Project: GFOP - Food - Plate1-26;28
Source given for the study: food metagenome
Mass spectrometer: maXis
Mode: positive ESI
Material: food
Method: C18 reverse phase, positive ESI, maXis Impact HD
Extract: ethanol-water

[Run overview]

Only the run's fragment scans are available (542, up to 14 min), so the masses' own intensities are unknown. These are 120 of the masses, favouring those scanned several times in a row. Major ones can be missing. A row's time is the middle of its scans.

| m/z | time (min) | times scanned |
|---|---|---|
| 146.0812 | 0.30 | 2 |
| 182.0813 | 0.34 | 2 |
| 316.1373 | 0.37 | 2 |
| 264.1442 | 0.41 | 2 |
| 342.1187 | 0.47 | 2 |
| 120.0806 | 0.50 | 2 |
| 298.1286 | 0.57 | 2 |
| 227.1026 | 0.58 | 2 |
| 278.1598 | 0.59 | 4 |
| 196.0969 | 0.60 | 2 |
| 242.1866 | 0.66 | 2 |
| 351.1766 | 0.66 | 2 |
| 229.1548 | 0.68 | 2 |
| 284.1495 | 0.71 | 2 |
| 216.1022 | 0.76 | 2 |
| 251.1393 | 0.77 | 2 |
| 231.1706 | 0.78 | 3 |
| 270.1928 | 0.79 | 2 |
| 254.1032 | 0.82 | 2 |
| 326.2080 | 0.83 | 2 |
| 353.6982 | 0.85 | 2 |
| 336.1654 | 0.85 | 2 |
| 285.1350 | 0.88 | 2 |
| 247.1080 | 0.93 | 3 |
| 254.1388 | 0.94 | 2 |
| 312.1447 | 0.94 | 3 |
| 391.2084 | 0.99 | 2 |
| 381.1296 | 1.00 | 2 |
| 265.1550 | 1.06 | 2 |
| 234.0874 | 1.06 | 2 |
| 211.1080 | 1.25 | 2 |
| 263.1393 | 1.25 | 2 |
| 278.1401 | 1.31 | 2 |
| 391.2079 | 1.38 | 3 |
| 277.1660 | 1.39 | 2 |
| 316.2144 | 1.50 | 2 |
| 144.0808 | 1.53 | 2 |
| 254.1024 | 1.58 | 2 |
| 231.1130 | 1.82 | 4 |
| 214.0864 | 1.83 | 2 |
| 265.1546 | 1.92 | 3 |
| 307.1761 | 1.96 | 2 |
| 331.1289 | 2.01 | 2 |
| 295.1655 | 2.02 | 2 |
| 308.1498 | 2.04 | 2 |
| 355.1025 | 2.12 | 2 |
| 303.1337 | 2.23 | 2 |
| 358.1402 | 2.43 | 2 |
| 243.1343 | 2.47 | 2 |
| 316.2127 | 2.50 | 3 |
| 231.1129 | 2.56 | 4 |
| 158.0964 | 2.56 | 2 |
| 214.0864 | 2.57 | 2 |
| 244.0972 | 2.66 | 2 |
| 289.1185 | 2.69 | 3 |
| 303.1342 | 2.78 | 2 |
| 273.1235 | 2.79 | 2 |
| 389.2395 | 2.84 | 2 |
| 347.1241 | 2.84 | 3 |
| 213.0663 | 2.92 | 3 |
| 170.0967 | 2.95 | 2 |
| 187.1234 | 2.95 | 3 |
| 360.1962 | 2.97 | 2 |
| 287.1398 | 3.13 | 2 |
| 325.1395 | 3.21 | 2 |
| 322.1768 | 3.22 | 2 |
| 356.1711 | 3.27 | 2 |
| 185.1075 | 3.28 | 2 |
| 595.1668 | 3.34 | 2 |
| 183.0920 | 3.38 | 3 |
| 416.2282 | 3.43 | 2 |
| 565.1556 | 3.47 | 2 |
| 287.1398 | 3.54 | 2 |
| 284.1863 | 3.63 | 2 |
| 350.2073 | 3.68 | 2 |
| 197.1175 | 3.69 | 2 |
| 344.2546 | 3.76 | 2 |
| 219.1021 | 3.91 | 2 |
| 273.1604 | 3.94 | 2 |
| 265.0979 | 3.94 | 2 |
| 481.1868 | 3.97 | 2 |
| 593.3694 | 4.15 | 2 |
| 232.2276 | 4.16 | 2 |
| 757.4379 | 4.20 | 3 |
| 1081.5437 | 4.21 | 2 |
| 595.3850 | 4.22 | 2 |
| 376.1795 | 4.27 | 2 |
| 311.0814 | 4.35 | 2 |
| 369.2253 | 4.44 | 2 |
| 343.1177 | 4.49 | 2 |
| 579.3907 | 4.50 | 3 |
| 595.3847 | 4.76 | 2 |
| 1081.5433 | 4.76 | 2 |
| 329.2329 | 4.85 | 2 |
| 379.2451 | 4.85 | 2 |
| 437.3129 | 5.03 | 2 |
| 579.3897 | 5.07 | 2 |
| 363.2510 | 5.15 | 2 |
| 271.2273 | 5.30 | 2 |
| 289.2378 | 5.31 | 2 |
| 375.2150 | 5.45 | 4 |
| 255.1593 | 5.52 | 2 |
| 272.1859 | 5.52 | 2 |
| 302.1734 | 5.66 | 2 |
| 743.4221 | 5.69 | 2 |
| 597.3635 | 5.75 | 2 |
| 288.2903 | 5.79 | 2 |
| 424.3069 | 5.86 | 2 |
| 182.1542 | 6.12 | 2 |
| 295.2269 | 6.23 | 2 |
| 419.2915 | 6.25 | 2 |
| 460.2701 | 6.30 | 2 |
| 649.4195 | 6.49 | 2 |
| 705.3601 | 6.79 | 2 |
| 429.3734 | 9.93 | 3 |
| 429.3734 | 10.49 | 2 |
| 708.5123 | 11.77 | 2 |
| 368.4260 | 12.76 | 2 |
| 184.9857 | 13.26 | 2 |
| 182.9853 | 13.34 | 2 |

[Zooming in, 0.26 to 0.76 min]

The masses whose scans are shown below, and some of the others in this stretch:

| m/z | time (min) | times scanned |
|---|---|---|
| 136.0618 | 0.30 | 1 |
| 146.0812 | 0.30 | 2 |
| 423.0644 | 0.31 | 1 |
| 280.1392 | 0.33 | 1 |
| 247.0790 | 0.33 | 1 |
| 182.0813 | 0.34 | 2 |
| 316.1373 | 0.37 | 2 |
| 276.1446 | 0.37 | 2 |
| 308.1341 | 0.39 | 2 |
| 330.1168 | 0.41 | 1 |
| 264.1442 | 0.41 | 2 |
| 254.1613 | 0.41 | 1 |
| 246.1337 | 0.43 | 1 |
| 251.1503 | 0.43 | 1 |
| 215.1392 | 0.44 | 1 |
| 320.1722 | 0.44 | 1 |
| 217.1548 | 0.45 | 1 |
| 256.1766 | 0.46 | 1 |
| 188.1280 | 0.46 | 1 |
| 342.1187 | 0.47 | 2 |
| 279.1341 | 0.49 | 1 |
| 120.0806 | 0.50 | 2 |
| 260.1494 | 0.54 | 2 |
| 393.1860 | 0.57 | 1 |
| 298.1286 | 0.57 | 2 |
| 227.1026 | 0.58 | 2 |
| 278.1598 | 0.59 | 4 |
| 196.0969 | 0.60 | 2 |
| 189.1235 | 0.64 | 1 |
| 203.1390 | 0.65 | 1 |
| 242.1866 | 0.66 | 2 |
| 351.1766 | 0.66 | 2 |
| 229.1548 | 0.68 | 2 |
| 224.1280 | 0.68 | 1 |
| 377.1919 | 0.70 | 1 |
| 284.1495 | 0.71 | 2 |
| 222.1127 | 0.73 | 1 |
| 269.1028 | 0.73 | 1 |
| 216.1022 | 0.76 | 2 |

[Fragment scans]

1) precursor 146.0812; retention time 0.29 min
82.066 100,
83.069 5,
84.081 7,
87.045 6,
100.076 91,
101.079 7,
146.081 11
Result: Ion formula C6H12NO3+; adduct and structure open. Class: Carboxylic acids and derivatives.
Annotated peaks: 82.066: C5H8N+ loss of CH2O2 + H2O; 84.081: C5H10N+ loss of CH2O3; 87.045: C4H7O2+ loss of C2H5NO; 100.076: C5H10NO+ loss of CH2O2; 146.081: precursor

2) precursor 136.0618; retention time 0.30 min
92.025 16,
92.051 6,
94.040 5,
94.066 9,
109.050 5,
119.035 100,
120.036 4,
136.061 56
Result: Ion formula C5H6N5+; adduct and structure open. Class: Imidazopyrimidines.
Annotated peaks: 92.025: C4H2N3+ loss of CH4N2; 94.040: C4H4N3+ loss of CH2N2; 119.035: C5H3N4+ loss of NH3; 136.061: precursor

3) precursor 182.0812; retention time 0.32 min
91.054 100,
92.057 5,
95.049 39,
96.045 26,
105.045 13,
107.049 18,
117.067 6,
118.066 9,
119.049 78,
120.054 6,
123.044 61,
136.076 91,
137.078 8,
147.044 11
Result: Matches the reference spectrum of Tyrosine. Formula C9H11NO3, ion [M+H]+, structure NC(Cc1ccc(O)cc1)C(=O)O. A positional isomer or stereoisomer could give the same spectrum. Class: Organic acids and derivatives / Carboxylic acids and derivatives.
Annotated peaks: 91.054: C7H7+ benzyl/tropylium; 95.049: C6H7O+ loss of C3H5NO2; 107.049: C7H7O+ hydroxybenzyl; 118.066: C8H8N+ loss of CH2O2 + H2O; 119.049: C8H7O+ loss of CH5NO2; 123.044: C7H7O2+ loss of C2H5NO; 136.076: C8H10NO+ tyrosine immonium; 147.044: C9H7O2+ loss of H2O + NH3

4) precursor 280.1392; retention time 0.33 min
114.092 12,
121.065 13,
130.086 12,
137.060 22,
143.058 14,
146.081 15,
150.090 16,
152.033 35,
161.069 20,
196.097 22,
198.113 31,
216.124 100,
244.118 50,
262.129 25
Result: Likely formula C11H21NO7 ([M+H]+, ion C11H22NO7+). Class: Carboxylic acids and derivatives.
Annotated peaks: 114.092: C6H12NO+; 121.065: C8H9O+; 130.086: C6H12NO2+; 146.081: C6H12NO3+; 196.097: C10H14NO3+; 198.113: C10H16NO3+; 216.124: C10H18NO4+ loss of CH2O2 + H2O; 244.118: C11H18NO5+ loss of 2 H2O; 262.129: C11H20NO6+ loss of H2O
Chance of each structure for C11H21NO7 [M+H]+: CC(C)C(NCC(=O)C(O)C(O)C(O)CO)C(=O)O: 0.22; N-(1-Deoxy-1-fructosyl)valine, CC(C)C(NCC1(O)OC(CO)C(O)C1O)C(=O)O: 0.20; N-(1-deoxy-fructopyranos-1-yl)-valine betaine, CC(C)C(NCC1(O)OCC(O)C(O)C1O)C(=O)O: 0.19; CC(C)C(NC(C=O)C(O)C(O)C(O)CO)C(=O)O: 0.08; something else: 0.31

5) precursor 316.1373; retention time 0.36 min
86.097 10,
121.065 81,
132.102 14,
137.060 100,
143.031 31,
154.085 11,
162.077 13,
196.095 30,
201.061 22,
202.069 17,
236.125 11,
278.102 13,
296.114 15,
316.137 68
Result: [M+Na]+ of C12H23NO7; a weak lead is CC(C)CC(NC(C=O)C(O)C(O)C(O)CO)C(=O)O or something close to it. A better scan would help confirm this.
Annotated peaks: 86.097: C5H12N+; 121.065: C8H9O+; 132.102: C6H14NO2+; 143.031: C4H8NaO4+; 162.077: C6H12NO4+; 196.095: C8H15NNaO3+; 202.069: C6H13NNaO5+; 316.137: precursor
Chance of each structure for C12H23NO7 [M+Na]+: CC(C)CC(NC(C=O)C(O)C(O)C(O)CO)C(=O)O: 0.24; CCC(C)C(NC(C=O)C(O)C(O)C(O)CO)C(=O)O (in silico): 0.05; something else: 0.71

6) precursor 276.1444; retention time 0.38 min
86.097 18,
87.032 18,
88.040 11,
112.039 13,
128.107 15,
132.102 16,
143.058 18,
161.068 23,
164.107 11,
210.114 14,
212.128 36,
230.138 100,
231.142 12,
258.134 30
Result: Ion formula C12H22NO6+; adduct and structure open. Class: Carboxylic acids and derivatives.
Annotated peaks: 86.097: C5H12N+; 88.040: C3H6NO2+; 112.039: C5H6NO2+; 128.107: C7H14NO+; 132.102: C6H14NO2+; 164.107: C10H14NO+; 212.128: C11H18NO3+ loss of CH2O2 + H2O; 230.138: C11H20NO4+ loss of CH2O2; 258.134: C12H20NO5+ loss of H2O

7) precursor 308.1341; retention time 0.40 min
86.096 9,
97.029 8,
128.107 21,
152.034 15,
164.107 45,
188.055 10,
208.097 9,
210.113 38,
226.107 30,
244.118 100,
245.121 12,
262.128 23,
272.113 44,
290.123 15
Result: Ion formula C12H22NO8+; adduct and structure open. Class: Carboxylic acids and derivatives.
Annotated peaks: 86.096: C5H12N+; 97.029: C5H5O2+; 128.107: C7H14NO+; 152.034: C7H6NO3+; 164.107: C10H14NO+; 188.055: C7H10NO5+; 208.097: C11H14NO3+; 210.113: C11H16NO3+; 226.107: C11H16NO4+; 244.118: C11H18NO5+ loss of CH2O2 + H2O; 262.128: C11H20NO6+ loss of CH2O2; 272.113: C12H18NO6+ loss of 2 H2O; 290.123: C12H20NO7+ loss of H2O

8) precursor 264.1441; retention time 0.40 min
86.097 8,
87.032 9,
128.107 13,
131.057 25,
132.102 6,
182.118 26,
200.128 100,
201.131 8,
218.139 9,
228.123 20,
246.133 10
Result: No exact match. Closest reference: a known compound, CC(C)(C)C(N)C(=O)OCC(=O)C(O)C(O)C(O)CO ([M+H]+ 294.1547), shifted by -30.0106 (-CH2O). Formula C11H21NO6, [M+H]+. The scaffold is a hypothesis.
Annotated peaks: 86.097: C5H12N+; 128.107: C7H14NO+; 132.102: C6H14NO2+; 182.118: C10H16NO2+; 200.128: C10H18NO3+ loss of CH2O2 + H2O; 218.139: C10H20NO4+ loss of CH2O2; 228.123: C11H18NO4+ loss of 2 H2O; 246.133: C11H20NO5+ loss of H2O

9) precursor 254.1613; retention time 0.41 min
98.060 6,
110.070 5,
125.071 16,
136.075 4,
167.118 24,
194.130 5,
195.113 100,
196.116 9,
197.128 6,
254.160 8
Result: Ion formula C11H20N5O2+; adduct and structure open. Class: Carboxylic acids and derivatives.
Annotated peaks: 98.060: C5H8NO+; 125.071: C6H9N2O+; 136.075: C8H10NO+; 167.118: C9H15N2O+ loss of C2H5N3O; 194.130: C10H16N3O+ loss of CH4N2O; 195.113: C10H15N2O2+ loss of CH5N3

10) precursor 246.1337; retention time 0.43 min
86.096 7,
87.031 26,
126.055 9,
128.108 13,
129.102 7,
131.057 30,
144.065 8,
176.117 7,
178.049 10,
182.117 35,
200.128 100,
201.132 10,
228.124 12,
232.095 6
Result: Comes out with scan 8, and together they fit one molecule, C11H21NO6, as [M+H]+ there and [M+H-H2O]+ here. So this ion is probably C11H20NO5+.
Annotated peaks: 86.096: C5H12N+; 126.055: C6H8NO2+; 144.065: C6H10NO3+; 182.117: C10H16NO2+ loss of CH2O2 + H2O; 200.128: C10H18NO3+ loss of CH2O2; 228.124: C11H18NO4+ loss of H2O
Chance of each structure for C11H19NO5 [M+H]+: CC(C)CC(C(=O)O)N1CC(O)CC1C(=O)O: 0.11; something else: 0.89

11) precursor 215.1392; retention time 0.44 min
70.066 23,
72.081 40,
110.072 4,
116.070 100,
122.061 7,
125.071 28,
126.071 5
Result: Likely formula C10H18N2O3 ([M+H]+, ion C10H19N2O3+). Class: Carboxylic acids and derivatives.
Annotated peaks: 72.081: C4H10N+; 116.070: C5H10NO2+ loss of C5H9NO; 122.061: C7H8NO+; 125.071: C6H9N2O+ loss of C4H10O2

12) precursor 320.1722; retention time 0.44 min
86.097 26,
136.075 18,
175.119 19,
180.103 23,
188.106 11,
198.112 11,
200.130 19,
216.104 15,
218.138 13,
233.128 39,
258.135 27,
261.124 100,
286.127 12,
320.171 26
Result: Best ion formula, uncertain: C15H22N5O3+.
Annotated peaks: 86.097: C5H12N+; 136.075: C8H10NO+; 175.119: C6H15N4O2+; 180.103: C10H14NO2+; 188.106: C10H12N4+•; 198.112: C10H16NO3+; 233.128: C13H17N2O2+ loss of C2H5N3O; 258.135: C13H16N5O+ loss of C2H6O2; 261.124: C14H17N2O3+ loss of CH5N3; 320.171: precursor
Chance of each structure for C15H21N5O3 [M+H]+: N=C(N)NCCCC1NC(=O)C(Cc2ccc(O)cc2)NC1=O: 0.39; something else: 0.61

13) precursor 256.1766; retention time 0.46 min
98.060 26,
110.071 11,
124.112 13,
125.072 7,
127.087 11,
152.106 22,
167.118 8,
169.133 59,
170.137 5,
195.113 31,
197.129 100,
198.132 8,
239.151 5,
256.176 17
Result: Likely formula C11H21N5O2 ([M+H]+, ion C11H22N5O2+). Class: Carboxylic acids and derivatives.
Annotated peaks: 98.060: C5H8NO+; 110.071: C5H8N3+; 124.112: C8H14N+; 125.072: C6H9N2O+; 127.087: C6H11N2O+; 167.118: C9H15N2O+ loss of C2H7N3O; 169.133: C9H17N2O+ loss of C2H5N3O; 195.113: C10H15N2O2+ loss of CH7N3; 197.129: C10H17N2O2+ loss of CH5N3; 239.151: C11H19N4O2+ loss of NH3; 256.176: precursor
Chance of each structure for C11H21N5O2 [M+H]+: CC(C)C1NC(=O)C(CCCNC(=N)N)NC1=O (in silico): 0.17; something else: 0.83

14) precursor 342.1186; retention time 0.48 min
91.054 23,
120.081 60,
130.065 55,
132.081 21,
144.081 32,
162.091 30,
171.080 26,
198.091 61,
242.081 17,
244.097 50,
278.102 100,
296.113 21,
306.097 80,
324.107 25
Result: Likely formula C15H19NO8 ([M+H]+, ion C15H20NO8+). Class: Carboxylic acids and derivatives.
Annotated peaks: 91.054: C7H7+; 120.081: C8H10N+; 130.065: C9H8N+; 132.081: C9H10N+; 144.081: C10H10N+; 162.091: C10H12NO+; 171.080: C12H11O+; 198.091: C13H12NO+; 242.081: C14H12NO3+; 244.097: C14H14NO3+; 278.102: C14H16NO5+ loss of CH2O2 + H2O; 296.113: C14H18NO6+ loss of CH2O2; 306.097: C15H16NO6+ loss of 2 H2O; 324.107: C15H18NO7+ loss of H2O
Chance of each structure for C15H19NO8 [M+H]+: O=C(O)C(Cc1ccccc1)NCC(=O)C(O)C(O)C(O)C(=O)O: 0.13; O=C(O)C(Cc1ccccc1)NC(=O)C1OC(O)C(O)C(O)C1O (in silico): 0.11; something else: 0.76

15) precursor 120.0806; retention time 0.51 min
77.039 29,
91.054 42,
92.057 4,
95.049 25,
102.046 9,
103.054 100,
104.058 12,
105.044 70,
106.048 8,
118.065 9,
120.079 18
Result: Ion formula C8H10N+; adduct and structure open.
Annotated peaks: 77.039: C6H5+ loss of C2H5N; 91.054: C7H7+ loss of CH3N; 103.054: C8H7+ loss of NH3; 120.079: precursor

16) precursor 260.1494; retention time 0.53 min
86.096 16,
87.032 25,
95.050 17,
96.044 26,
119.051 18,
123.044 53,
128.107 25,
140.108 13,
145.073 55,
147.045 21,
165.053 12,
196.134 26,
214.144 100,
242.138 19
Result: Ion formula C12H22NO5+; adduct and structure open.
Annotated peaks: 86.096: C5H12N+; 95.050: C6H7O+; 96.044: C5H6NO+; 123.044: C7H7O2+; 128.107: C7H14NO+; 140.108: C8H14NO+; 196.134: C11H18NO2+ loss of CH2O2 + H2O; 214.144: C11H20NO3+ loss of CH2O2

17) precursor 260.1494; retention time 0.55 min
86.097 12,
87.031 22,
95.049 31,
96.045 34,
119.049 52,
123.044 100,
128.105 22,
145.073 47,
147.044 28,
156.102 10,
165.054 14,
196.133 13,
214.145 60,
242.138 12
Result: Likely formula C12H21NO5 ([M+H]+, ion C12H22NO5+).
Annotated peaks: 86.097: C5H12N+; 95.049: C6H7O+; 96.045: C5H6NO+; 119.049: C8H7O+; 123.044: C7H7O2+; 147.044: C9H7O2+; 156.102: C8H14NO2+; 165.054: C9H9O3+; 196.133: C11H18NO2+ loss of CH2O2 + H2O; 214.145: C11H20NO3+ loss of CH2O2; 242.138: C12H20NO4+ loss of H2O

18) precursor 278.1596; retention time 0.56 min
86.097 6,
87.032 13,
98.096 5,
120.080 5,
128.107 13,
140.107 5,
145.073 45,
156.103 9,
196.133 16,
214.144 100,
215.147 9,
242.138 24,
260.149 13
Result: Likely formula C12H23NO6 ([M+H]+, ion C12H24NO6+).
Annotated peaks: 86.097: C5H12N+; 98.096: C6H12N+; 120.080: C8H10N+; 128.107: C7H14NO+; 140.107: C8H14NO+; 156.103: C8H14NO2+; 196.133: C11H18NO2+; 214.144: C11H20NO3+ loss of CH2O2 + H2O; 242.138: C12H20NO4+ loss of 2 H2O; 260.149: C12H22NO5+ loss of H2O

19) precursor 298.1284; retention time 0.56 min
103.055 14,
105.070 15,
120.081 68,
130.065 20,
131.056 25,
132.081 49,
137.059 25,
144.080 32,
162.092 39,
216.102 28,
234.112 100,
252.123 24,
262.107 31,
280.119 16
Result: Likely formula C14H19NO6 ([M+H]+, ion C14H20NO6+). Class: Carboxylic acids and derivatives.
Annotated peaks: 103.055: C8H7+; 105.070: C8H9+; 120.081: C8H10N+; 130.065: C9H8N+; 132.081: C9H10N+; 144.080: C10H10N+; 162.092: C10H12NO+; 216.102: C13H14NO2+; 234.112: C13H16NO3+ loss of CH2O2 + H2O; 252.123: C13H18NO4+ loss of CH2O2; 262.107: C14H16NO4+ loss of 2 H2O
Chance of each structure for C14H19NO6 [M+H]+: O=C(O)C(Cc1ccccc1)NCC1(O)OCC(O)C1O: 0.28; O=CC(NC(Cc1ccccc1)C(=O)O)C(O)C(O)CO (in silico): 0.05; O=C(O)C(Cc1ccccc1)N=CC(O)C(O)C(O)CO (in silico): 0.03; something else: 0.64

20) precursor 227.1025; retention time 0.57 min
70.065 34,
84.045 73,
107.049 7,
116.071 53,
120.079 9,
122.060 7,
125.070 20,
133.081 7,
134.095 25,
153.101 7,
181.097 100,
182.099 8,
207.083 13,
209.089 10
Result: [M+H]+ of C10H14N2O4; a weak lead is Cyclo(Pro-Glu), O=C(O)CCC1NC(=O)C2CCCN2C1=O or something close to it. Class: Carboxylic acids and derivatives.
Annotated peaks: 70.065: C4H8N+; 84.045: C4H6NO+; 107.049: C7H7O+; 116.071: C5H10NO2+; 122.060: C7H8NO+; 125.070: C6H9N2O+; 181.097: C9H13N2O2+ loss of CH2O2

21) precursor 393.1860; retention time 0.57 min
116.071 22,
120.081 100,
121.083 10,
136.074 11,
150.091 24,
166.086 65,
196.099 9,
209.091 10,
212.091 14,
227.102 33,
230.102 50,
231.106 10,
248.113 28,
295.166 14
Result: Formula candidates: C16H29N2O9+, score 0.10. Small ions: 120.081 C8H10N+, 116.071 C5H10NO2+. Often a marker: 120.081 (phenylalanine immonium); isomers are possible.

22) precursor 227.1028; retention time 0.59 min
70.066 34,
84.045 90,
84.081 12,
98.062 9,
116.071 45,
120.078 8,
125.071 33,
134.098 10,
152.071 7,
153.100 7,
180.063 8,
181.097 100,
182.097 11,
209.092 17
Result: Ion formula C10H15N2O4+; adduct and structure open. Class: Carboxylic acids and derivatives.
Annotated peaks: 70.066: C4H8N+; 84.045: C4H6NO+; 84.081: C5H10N+; 116.071: C5H10NO2+; 125.071: C6H9N2O+; 152.071: C8H10NO2+ loss of C2H5NO2; 181.097: C9H13N2O2+ loss of CH2O2; 209.092: C10H13N2O3+ loss of H2O

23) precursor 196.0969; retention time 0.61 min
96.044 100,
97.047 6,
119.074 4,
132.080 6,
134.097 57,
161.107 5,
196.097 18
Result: Likely formula C10H13NO3 ([M+H]+, ion C10H14NO3+).
Annotated peaks: 96.044: C5H6NO+; 132.080: C9H10N+ loss of CH2O2 + H2O; 134.097: C9H12N+ loss of CH2O3; 196.097: precursor

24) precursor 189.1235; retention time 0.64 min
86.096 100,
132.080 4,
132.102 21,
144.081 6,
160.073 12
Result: Likely formula C8H16N2O3 ([M+H]+, ion C8H17N2O3+). Class: Carboxylic acids and derivatives.
Annotated peaks: 86.096: C5H12N+; 132.102: C6H14NO2+ loss of C2H3NO
Chance of each structure for C8H16N2O3 [M+H]+: Gly-Ile, CCC(C)C(NC(=O)CN)C(=O)O: 0.15; Gly-Leu, CC(C)CC(NC(=O)CN)C(=O)O: 0.12; something else: 0.73

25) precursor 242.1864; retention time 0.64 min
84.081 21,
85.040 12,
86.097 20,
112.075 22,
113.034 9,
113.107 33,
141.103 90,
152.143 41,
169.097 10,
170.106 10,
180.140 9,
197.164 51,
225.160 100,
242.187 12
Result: Likely formula C12H23N3O2 ([M+H]+, ion C12H24N3O2+).
Annotated peaks: 84.081: C5H10N+; 85.040: C3H5N2O+; 86.097: C5H12N+; 112.075: C6H10NO+; 113.107: C6H13N2+; 141.103: C7H13N2O+; 152.143: C10H18N+ loss of C2H6N2O2; 169.097: C8H13N2O2+ loss of C4H11N; 197.164: C11H21N2O+ loss of CH3NO; 225.160: C12H21N2O2+ loss of NH3; 242.187: precursor
Chance of each structure for C12H23N3O2 [M+H]+: 3-(4-aminobutyl)-6-(2-methylpropyl)piperazine-2,5-dione, CC(C)CC1NC(=O)C(CCCCN)NC1=O: 0.25; 3-(4-aminobutyl)-6-[(2S)-butan-2-yl]piperazine-2,5-dione, CCC(C)C1NC(=O)C(CCCCN)NC1=O (in silico): 0.06; something else: 0.69

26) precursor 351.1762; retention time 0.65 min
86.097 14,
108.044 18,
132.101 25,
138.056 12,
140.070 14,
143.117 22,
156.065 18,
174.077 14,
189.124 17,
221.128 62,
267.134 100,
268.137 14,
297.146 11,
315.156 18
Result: Likely formula C14H26N2O8 ([M+H]+, ion C14H27N2O8+). Class: Carboxylic acids and derivatives.
Annotated peaks: 86.097: C5H12N+; 108.044: C6H6NO+; 132.101: C6H14NO2+; 138.056: C7H8NO2+; 140.070: C7H10NO2+; 143.117: C7H15N2O+; 156.065: C7H10NO3+; 189.124: C8H17N2O3+; 221.128: C12H17N2O2+; 267.134: C13H19N2O4+; 297.146: C14H21N2O5+ loss of 3 H2O; 315.156: C14H23N2O6+ loss of 2 H2O

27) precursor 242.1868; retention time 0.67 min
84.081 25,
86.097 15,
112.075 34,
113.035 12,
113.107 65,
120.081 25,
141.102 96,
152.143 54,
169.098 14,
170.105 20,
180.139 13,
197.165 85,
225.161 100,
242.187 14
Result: Likely formula C12H23N3O2 ([M+H]+, ion C12H24N3O2+).
Annotated peaks: 84.081: C5H10N+; 86.097: C5H12N+; 112.075: C6H10NO+; 113.035: C4H5N2O2+; 113.107: C6H13N2+; 120.081: C8H10N+; 141.102: C7H13N2O+; 152.143: C10H18N+ loss of C2H6N2O2; 169.098: C8H13N2O2+ loss of C4H11N; 180.139: C11H18NO+ loss of CH6N2O; 197.165: C11H21N2O+ loss of CH3NO; 225.161: C12H21N2O2+ loss of NH3; 242.187: precursor
Chance of each structure for C12H23N3O2 [M+H]+: 3-(4-aminobutyl)-6-(2-methylpropyl)piperazine-2,5-dione, CC(C)CC1NC(=O)C(CCCCN)NC1=O: 0.25; 3-(4-aminobutyl)-6-[(2S)-butan-2-yl]piperazine-2,5-dione, CCC(C)C1NC(=O)C(CCCCN)NC1=O (in silico): 0.06; something else: 0.69

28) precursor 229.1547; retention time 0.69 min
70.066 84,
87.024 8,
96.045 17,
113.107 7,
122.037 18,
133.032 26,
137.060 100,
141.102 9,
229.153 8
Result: Likely formula C11H20N2O3 ([M+H]+, ion C11H21N2O3+). A better scan would help confirm this.
Annotated peaks: 70.066: C4H8N+; 96.045: C5H6NO+; 113.107: C6H13N2+; 122.037: C7H6O2+•; 141.102: C7H13N2O+ loss of C4H8O2; 229.153: precursor

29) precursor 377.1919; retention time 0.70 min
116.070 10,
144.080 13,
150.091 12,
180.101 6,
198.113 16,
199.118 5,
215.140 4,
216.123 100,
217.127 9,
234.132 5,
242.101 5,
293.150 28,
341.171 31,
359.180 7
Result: Likely formula C16H28N2O8 ([M+H]+, ion C16H29N2O8+). Class: Carboxylic acids and derivatives.
Annotated peaks: 116.070: C5H10NO2+; 144.080: C10H10N+; 150.091: C9H12NO+; 198.113: C10H16NO3+; 216.123: C10H18NO4+; 293.150: C15H21N2O4+; 341.171: C16H25N2O6+ loss of 2 H2O; 359.180: C16H27N2O7+ loss of H2O
Chance of each structure for C16H28N2O8 [M+H]+: CC(C)C(NCC(=O)C(O)C(O)C(O)CO)C(=O)N1CCCC1C(=O)O (in silico): 0.14; something else: 0.86

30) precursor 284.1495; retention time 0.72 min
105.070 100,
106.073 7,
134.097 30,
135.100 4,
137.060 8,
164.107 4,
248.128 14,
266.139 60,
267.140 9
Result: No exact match. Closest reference: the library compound, OCC(O)C(O)C(O)C(CO)NCCc1ccccc1 ([M+H]+ 286.1649), shifted by -2.0157 (-H2). That gives C14H21NO5 ([M+H]+). Reads as two fewer hydrogens (one more ring or double bond). The link is tentative.
Annotated peaks: 105.070: C8H9+; 134.097: C9H12N+; 164.107: C10H14NO+; 248.128: C14H18NO3+ loss of 2 H2O; 266.139: C14H20NO4+ loss of H2O

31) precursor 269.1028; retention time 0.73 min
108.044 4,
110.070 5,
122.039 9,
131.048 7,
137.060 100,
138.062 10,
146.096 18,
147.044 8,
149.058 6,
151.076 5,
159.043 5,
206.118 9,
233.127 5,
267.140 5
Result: Small ions: 146.096 C10H12N+.

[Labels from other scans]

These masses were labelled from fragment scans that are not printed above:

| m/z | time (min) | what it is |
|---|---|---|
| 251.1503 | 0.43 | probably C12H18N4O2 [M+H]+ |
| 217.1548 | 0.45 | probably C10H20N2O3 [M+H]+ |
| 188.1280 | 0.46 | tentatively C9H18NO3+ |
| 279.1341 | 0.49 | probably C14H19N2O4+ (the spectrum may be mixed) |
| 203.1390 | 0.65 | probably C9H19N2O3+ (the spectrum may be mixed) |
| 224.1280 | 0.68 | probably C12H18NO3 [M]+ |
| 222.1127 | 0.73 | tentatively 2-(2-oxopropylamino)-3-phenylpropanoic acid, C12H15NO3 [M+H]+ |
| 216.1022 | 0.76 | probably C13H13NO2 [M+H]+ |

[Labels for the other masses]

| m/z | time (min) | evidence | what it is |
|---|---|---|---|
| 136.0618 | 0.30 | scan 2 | C5H6N5+ |
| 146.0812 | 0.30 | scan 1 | C6H12NO3+ |
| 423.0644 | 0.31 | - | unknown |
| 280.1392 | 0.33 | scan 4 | probably C11H21NO7 [M+H]+ |
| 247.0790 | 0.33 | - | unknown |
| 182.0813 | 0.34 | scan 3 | putatively Tyrosine, C9H11NO3 [M+H]+ |
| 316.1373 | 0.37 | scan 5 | tentatively CC(C)CC(NC(C=O)C(O)C(O)C(O)CO)C(=O)O or an isomer, C12H23NO7 [M+Na]+ |
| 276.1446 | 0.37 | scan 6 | C12H22NO6+ |
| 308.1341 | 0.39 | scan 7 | C12H22NO8+ |
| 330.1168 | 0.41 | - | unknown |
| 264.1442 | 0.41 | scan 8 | probably C11H21NO6 [M+H]+ |
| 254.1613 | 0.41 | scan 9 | C11H20N5O2+ |
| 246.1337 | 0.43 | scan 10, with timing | probably [M+H-H2O]+ of the molecule that gives 264.1442 (C11H21NO6) |
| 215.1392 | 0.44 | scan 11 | probably C10H18N2O3 [M+H]+ |
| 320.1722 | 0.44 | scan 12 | tentatively C15H22N5O3+ |
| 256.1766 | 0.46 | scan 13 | probably C11H21N5O2 [M+H]+ |
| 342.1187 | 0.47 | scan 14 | probably C15H19NO8 [M+H]+ |
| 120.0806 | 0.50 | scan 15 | C8H10N+ |
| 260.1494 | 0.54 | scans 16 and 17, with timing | probably [M+H-H2O]+ of the molecule that gives 278.1598 (C12H23NO6) |
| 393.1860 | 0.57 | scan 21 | unknown |
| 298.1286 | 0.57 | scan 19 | probably C14H19NO6 [M+H]+ |
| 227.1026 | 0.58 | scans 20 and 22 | tentatively Cyclo(Pro-Glu) or an isomer, C10H14N2O4 [M+H]+ |
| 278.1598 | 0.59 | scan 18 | probably C12H23NO6 [M+H]+ |
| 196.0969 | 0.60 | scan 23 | probably C10H13NO3 [M+H]+ |
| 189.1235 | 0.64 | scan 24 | probably C8H16N2O3 [M+H]+ |
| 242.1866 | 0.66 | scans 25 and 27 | probably C12H23N3O2 [M+H]+ |
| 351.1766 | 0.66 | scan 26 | probably C14H26N2O8 [M+H]+ |
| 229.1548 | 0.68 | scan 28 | probably C11H20N2O3 [M+H]+ |
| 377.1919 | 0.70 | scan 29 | probably C16H28N2O8 [M+H]+ |
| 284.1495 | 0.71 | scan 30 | probably C14H21NO5 [M+H]+ |
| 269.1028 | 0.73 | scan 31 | unknown |

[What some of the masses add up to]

- At 0.41 min, 2 masses probably come from one molecule, C11H21NO6: 264.1442 [M+H]+ and 246.1337 [M+H-H2O]+.
- At 0.59 min, 2 masses probably come from one molecule, C12H23NO6: 278.1598 [M+H]+ and 260.1494 [M+H-H2O]+.